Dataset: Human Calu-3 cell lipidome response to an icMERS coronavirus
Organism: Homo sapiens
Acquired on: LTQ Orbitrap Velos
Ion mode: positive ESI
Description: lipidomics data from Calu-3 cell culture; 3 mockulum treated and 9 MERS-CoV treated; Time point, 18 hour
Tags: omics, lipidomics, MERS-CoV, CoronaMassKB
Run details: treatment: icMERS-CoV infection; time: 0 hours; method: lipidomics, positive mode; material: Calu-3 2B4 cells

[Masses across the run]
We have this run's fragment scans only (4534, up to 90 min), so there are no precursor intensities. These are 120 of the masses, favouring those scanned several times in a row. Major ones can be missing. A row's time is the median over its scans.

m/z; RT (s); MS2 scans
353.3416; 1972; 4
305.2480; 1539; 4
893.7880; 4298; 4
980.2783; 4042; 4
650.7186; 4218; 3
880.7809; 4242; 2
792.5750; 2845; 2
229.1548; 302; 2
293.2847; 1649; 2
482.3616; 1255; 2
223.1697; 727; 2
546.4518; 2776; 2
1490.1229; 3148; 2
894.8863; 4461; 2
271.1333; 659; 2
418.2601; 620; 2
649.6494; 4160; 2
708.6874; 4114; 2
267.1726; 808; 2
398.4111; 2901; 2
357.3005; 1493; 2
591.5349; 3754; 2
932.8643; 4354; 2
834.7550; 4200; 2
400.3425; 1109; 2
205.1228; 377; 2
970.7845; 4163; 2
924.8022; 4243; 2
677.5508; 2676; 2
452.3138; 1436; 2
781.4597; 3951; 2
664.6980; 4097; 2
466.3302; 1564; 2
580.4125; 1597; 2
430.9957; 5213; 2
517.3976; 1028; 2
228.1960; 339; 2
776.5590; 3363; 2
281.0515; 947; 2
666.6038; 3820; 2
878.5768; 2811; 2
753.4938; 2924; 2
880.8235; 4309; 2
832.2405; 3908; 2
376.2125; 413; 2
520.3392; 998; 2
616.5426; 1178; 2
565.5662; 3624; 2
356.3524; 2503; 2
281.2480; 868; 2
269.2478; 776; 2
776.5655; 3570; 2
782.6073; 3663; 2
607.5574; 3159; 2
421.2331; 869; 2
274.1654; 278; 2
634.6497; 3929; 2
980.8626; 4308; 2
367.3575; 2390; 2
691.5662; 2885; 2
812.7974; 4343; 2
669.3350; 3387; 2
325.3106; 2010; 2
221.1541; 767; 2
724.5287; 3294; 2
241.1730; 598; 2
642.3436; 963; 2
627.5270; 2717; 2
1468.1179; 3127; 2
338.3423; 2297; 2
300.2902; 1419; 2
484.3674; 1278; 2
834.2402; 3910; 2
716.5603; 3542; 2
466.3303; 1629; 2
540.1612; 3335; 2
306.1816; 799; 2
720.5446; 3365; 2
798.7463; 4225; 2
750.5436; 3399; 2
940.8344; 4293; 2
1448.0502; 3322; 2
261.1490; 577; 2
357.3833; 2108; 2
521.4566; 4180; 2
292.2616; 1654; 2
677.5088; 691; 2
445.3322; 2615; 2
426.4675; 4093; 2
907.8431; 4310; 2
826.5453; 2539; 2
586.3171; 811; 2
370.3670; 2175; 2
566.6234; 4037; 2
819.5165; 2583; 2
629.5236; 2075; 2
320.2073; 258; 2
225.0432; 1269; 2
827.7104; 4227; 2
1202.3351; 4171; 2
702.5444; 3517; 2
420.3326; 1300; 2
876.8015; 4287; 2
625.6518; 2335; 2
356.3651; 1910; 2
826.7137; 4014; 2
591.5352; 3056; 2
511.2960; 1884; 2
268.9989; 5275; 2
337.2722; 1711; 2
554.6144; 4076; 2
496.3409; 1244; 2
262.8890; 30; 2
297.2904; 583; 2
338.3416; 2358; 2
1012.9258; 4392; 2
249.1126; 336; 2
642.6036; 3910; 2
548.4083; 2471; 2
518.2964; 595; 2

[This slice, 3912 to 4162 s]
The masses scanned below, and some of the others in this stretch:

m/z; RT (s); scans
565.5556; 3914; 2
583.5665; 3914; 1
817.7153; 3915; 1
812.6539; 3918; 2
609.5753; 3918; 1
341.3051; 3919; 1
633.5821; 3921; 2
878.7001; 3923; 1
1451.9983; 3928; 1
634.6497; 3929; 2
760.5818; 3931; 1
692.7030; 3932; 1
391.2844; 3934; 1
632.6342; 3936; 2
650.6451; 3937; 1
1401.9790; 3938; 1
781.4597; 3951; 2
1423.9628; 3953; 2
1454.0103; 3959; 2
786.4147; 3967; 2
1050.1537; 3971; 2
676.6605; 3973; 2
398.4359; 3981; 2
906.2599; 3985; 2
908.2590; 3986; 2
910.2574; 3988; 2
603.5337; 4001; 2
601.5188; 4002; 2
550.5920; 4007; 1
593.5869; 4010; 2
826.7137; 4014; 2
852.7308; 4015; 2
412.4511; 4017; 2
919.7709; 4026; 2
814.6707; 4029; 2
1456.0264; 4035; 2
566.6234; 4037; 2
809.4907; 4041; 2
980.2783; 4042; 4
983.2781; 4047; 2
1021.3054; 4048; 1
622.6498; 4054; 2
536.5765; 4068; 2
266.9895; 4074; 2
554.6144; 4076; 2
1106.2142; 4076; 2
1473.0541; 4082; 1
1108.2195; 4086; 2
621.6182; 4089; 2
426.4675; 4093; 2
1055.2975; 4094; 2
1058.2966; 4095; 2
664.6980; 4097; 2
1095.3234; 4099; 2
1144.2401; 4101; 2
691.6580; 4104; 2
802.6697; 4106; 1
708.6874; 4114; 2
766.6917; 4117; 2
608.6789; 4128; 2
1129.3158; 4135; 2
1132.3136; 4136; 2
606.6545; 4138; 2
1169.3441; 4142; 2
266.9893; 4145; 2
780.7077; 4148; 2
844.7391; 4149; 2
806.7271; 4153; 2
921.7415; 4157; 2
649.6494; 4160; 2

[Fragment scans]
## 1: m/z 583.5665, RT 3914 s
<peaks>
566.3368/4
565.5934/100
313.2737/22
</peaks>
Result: Tentative composition C37H75O4+. A better scan would help confirm this. Some main peaks are unassigned, so the spectrum may be mixed.

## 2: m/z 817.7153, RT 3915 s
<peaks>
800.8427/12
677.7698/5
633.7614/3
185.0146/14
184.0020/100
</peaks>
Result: Tentative composition C47H98N2O6P+. A better scan would help confirm this.

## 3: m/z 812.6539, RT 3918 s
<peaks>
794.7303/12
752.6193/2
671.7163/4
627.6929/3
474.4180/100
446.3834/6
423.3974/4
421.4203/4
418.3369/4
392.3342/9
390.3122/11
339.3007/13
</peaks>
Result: Composition C47H91NO7P+; not identified further. A better scan would help confirm this.

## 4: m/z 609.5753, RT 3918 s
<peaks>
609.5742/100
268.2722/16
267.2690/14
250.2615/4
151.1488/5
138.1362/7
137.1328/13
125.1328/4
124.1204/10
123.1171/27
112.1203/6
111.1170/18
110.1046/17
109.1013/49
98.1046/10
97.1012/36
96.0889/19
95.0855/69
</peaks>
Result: Low-mass fragments fit 151.1488 C11H19+, 137.1328 C10H17+, 125.1328 C9H17+, 123.1171 C9H15+, 111.1170 C8H15+, 109.1013 C8H13+, 97.1012 C7H13+, 95.0855 C7H11+. Formula: undetermined. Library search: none.

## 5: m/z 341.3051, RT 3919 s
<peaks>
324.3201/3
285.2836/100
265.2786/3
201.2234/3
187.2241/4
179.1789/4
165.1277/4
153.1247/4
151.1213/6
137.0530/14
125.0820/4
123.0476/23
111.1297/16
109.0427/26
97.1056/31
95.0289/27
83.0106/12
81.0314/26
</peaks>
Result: Composition C21H41O3+; not identified further. A better scan would help confirm this. Some main peaks are unassigned, so the spectrum may be mixed.

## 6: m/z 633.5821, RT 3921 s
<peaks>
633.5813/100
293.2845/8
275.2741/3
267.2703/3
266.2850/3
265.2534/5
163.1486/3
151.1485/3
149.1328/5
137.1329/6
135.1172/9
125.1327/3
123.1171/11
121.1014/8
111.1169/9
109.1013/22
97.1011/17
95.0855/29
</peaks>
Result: Tentative composition C41H77O4+. (p = 0.81).
Fragment ions: 95.0855 = C7H11+; 97.1011 = C7H13+; 109.1013 = C8H13+; 111.1169 = C8H15+; 121.1014 = C9H13+; 123.1171 = C9H15+; 125.1327 = C9H17+; 135.1172 = C10H15+; 137.1329 = C10H17+; 149.1328 = C11H17+; 151.1485 = C11H19+; 163.1486 = C12H19+; 265.2534 = C18H33O+; 275.2741 = C20H35+; 293.2845 = C20H37O+; 633.5813 = C41H77O4+ precursor

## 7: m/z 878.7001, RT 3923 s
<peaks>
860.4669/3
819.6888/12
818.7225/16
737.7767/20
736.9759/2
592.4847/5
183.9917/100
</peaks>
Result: Tentative composition C52H97NO7P+. A better scan would help confirm this. (p = 0.69).
Fragment ions: 183.9917 = C7H5O4P+•; 592.4847 = C36H67NO3P+; 819.6888 = C50H94NO5P+•

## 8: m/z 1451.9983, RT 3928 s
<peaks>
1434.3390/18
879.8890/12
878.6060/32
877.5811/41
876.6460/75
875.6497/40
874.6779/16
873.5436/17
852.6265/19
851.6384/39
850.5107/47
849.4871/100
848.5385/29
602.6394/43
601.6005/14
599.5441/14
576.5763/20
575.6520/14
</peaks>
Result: Tentative composition C81H145O17P2+. This ion alone may not settle the call. Some main peaks are unassigned, so the spectrum may be mixed.

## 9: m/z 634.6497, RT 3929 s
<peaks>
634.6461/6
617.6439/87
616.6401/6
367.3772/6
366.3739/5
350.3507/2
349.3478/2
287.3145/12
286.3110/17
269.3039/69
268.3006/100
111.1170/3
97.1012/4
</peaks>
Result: C42H84NO2+; most likely C42H83NO2 as [M+H]+. No structure assigned.

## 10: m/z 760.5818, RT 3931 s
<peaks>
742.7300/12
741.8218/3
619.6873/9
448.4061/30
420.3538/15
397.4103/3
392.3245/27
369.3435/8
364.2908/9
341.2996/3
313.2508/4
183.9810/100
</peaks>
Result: Tentative composition C42H83NO8P+. A better scan would help confirm this.

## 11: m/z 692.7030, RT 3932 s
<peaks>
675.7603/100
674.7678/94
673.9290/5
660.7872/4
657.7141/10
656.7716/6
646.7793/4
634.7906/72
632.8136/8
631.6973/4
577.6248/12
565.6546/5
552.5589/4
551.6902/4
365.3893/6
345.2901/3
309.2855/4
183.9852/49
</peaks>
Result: Reads as inorganic or metal-containing ion. (p = 0.65)

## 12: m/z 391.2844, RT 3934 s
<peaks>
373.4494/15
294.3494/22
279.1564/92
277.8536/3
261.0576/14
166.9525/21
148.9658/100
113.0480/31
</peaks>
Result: Tentative composition C24H39O4+. A better scan would help confirm this. Some main peaks are unassigned, so the spectrum may be mixed.

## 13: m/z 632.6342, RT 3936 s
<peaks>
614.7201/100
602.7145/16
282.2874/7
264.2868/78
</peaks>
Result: Tentative composition C42H82NO2+. A better scan would help confirm this. Some main peaks are unassigned, so the spectrum may be mixed.

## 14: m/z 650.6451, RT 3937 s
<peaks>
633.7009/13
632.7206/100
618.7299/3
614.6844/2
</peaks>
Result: Composition C42H84NO3+; not identified further. A better scan would help confirm this.

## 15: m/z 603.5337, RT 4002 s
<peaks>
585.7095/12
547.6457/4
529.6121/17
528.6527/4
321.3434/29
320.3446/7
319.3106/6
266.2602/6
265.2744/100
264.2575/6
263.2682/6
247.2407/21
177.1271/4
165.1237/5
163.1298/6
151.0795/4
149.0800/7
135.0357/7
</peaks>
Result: Composition C39H71O4+; not identified further. A better scan would help confirm this.

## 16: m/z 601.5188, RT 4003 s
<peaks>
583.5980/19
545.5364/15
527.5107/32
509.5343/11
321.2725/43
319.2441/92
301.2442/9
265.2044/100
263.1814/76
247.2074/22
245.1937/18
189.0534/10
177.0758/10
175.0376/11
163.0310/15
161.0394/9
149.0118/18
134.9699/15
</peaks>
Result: Tentative composition C39H69O4+. A better scan would help confirm this.

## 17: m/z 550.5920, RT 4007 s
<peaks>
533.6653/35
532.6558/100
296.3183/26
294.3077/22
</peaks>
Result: Composition C37H76NO+; not identified further. A better scan would help confirm this.

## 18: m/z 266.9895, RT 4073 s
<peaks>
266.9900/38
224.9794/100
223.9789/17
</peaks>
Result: Reads as inorganic or metal-containing ion. (p = 0.80)

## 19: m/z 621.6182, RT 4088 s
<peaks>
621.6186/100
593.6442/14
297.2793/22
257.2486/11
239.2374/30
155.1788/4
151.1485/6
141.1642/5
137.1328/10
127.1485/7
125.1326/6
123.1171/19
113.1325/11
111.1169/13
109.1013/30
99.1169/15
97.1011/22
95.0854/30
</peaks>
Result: Candidate ion formulas, none certain: C41H81O3+, score 0.82. Top candidate: [M+H]+ of C41H80O3. Under C41H81O3+: peaks explained: 297.2793 C19H37O2+, 257.2486 C16H33O2+, 239.2374 C16H31O+, 155.1788 C11H23+, 151.1485 C11H19+, 141.1642 C10H21+, 137.1328 C10H17+, 127.1485 C9H19+, 125.1326 C9H17+, 123.1171 C9H15+, 113.1325 C8H17+, 111.1169 C8H15+, 109.1013 C8H13+, 99.1169 C7H15+, 97.1011 C7H13+, 95.0854 C7H11+. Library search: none.

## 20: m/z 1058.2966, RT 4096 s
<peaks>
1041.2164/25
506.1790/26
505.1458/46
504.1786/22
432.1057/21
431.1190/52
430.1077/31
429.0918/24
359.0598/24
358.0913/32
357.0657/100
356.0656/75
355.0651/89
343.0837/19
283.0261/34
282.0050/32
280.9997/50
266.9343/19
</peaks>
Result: Reads as siloxane background ion. A better scan would help confirm this. (p = 0.93)

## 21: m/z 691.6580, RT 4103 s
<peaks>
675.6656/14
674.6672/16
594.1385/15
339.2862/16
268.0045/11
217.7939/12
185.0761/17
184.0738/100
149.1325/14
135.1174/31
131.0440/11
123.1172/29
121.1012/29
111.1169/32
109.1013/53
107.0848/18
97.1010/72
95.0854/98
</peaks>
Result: Low-mass fragments fit 149.1325 C11H17+, 135.1174 C10H15+, 123.1172 C9H15+, 121.1012 C9H13+, 111.1169 C8H15+, 109.1013 C8H13+, 97.1010 C7H13+, 95.0854 C7H11+. Formula: undetermined. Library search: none.

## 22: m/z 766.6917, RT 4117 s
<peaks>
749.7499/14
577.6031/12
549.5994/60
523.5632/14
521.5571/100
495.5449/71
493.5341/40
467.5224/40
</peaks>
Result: Composition C47H92NO6+; not identified further. A better scan would help confirm this.

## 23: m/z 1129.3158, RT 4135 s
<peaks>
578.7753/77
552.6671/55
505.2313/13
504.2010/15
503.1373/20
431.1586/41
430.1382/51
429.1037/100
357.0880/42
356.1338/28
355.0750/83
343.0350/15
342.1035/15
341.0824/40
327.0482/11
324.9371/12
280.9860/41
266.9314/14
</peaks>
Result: Reads as siloxane background ion. A better scan would help confirm this. (p = 0.93)

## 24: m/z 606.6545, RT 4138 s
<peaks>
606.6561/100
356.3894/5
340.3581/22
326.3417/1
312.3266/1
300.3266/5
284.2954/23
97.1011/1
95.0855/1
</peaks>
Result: Tentative composition C41H84NO+. (p = 0.67).
Fragment ions: 284.2954 = C18H38NO+; 300.3266 = C19H42NO+; 340.3581 = C22H46NO+; 356.3894 = C23H50NO+; 606.6561 = C41H84NO+ precursor
Ranked candidates for C41H83NO [M+H]+: CCCCCCCCCCCCCCCCCCCCCC(=O)NCCCCCCCCCCCCCCCCCCC (in silico), p=0.07; CCCCCCCCCCCCCCCCCCCCCCCNC(=O)CCCCCCCCCCCCCCCCC (in silico), p=0.05; other, p=0.88

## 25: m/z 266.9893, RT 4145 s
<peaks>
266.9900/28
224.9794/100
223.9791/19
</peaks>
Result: Reads as inorganic or metal-containing ion. (p = 0.80)

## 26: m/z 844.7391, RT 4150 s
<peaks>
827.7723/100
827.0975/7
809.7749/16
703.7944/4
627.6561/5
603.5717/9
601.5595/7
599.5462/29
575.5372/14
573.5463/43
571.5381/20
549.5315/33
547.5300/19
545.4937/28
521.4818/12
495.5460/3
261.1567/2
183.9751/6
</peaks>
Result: Tentative composition C53H98NO6+.

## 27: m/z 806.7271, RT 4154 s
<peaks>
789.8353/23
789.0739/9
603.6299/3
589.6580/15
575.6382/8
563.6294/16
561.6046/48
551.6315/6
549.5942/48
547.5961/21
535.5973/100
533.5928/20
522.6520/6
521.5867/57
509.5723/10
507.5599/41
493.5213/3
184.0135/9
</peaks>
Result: Tentative composition C50H96NO6+. A better scan would help confirm this.

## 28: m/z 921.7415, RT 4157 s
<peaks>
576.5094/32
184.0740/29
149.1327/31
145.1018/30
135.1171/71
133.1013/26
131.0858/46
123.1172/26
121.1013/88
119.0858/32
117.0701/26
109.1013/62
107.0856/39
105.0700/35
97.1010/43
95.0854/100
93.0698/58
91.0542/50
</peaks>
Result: Low-mass fragments fit 149.1327 C11H17+, 145.1018 C11H13+, 135.1171 C10H15+, 133.1013 C10H13+, 131.0858 C10H11+, 123.1172 C9H15+, 121.1013 C9H13+, 119.0858 C9H11+, 117.0701 C9H9+, 109.1013 C8H13+, 107.0856 C8H11+, 105.0700 C8H9+, 97.1010 C7H13+, 95.0854 C7H11+, 93.0698 C7H9+, 91.0542 C7H7+. Formula: undetermined. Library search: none.

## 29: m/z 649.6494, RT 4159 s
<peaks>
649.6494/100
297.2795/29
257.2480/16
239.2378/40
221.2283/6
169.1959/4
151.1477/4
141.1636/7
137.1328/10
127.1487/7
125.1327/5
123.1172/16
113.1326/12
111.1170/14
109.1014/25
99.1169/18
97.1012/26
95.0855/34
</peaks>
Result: Tentative composition C43H85O3+. This ion alone may not settle the call. (p = 0.55).
Fragment ions: 95.0855 = C7H11+; 97.1012 = C7H13+; 99.1169 = C7H15+; 109.1014 = C8H13+; 111.1170 = C8H15+; 113.1326 = C8H17+; 123.1172 = C9H15+; 125.1327 = C9H17+; 127.1487 = C9H19+; 137.1328 = C10H17+; 141.1636 = C10H21+; 151.1477 = C11H19+; 169.1959 = C12H25+; 239.2378 = C16H31O+; 257.2480 = C16H33O2+; 297.2795 = C19H37O2+; 649.6494 = C43H85O3+ precursor

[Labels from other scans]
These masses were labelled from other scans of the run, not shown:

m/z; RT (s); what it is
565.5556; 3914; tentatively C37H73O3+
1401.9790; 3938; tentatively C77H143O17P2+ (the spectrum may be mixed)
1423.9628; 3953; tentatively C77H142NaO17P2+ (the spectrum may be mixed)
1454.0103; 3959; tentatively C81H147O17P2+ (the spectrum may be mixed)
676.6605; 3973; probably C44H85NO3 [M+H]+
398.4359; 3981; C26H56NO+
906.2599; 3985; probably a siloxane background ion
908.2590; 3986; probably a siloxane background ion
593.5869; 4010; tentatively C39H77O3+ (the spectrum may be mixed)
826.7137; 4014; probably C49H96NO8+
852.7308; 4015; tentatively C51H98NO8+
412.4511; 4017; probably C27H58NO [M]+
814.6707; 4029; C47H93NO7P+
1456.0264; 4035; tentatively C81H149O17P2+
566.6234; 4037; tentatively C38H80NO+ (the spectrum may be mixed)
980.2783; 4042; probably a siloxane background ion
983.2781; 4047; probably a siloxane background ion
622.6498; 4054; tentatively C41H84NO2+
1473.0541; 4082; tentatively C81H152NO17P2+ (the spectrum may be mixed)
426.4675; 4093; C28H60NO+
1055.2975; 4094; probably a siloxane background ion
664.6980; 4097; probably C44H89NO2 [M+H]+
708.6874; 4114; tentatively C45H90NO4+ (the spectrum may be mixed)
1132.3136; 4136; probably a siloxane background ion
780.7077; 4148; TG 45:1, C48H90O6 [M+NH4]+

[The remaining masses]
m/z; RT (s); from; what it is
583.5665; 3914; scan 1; tentatively C37H75O4+ (the spectrum may be mixed)
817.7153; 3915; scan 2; tentatively C47H98N2O6P+
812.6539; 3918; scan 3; probably C47H91NO7P+
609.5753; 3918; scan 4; no label
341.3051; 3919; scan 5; probably C21H41O3+ (the spectrum may be mixed)
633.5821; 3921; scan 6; tentatively C41H77O4+
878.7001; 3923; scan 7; tentatively C52H97NO7P+
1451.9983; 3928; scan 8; tentatively C81H145O17P2+ (the spectrum may be mixed)
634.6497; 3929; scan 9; probably C42H83NO2 [M+H]+
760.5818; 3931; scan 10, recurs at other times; tentatively C42H83NO8P+ (perhaps background, or a peak's tail)
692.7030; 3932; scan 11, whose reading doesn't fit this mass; no label
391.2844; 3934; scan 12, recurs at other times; tentatively C24H39O4+ (the spectrum may be mixed) (perhaps background, or a peak's tail)
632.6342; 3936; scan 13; tentatively C42H82NO2+ (the spectrum may be mixed)
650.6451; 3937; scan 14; probably C42H84NO3+
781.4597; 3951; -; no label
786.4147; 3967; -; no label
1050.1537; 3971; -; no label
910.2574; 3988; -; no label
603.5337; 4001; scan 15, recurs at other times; probably C39H71O4+ (perhaps background, or a peak's tail)
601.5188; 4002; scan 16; tentatively C39H69O4+
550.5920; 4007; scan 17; probably C37H76NO+
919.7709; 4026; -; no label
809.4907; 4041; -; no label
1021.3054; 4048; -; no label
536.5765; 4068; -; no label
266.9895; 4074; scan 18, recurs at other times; probably an inorganic or metal-containing ion (perhaps background, or a peak's tail)
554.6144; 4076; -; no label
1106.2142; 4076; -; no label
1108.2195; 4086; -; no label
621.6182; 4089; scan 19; no label
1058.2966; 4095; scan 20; probably a siloxane background ion
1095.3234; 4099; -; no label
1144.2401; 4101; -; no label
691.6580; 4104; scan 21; no label
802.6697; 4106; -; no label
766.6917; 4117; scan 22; probably C47H92NO6+
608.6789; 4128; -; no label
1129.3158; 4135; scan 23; probably a siloxane background ion
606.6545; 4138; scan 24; tentatively C41H84NO+
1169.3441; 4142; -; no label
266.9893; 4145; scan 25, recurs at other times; probably an inorganic or metal-containing ion (perhaps background, or a peak's tail)
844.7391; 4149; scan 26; tentatively C53H98NO6+
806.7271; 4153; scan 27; tentatively C50H96NO6+
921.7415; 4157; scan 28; no label
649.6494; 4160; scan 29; tentatively C43H85O3+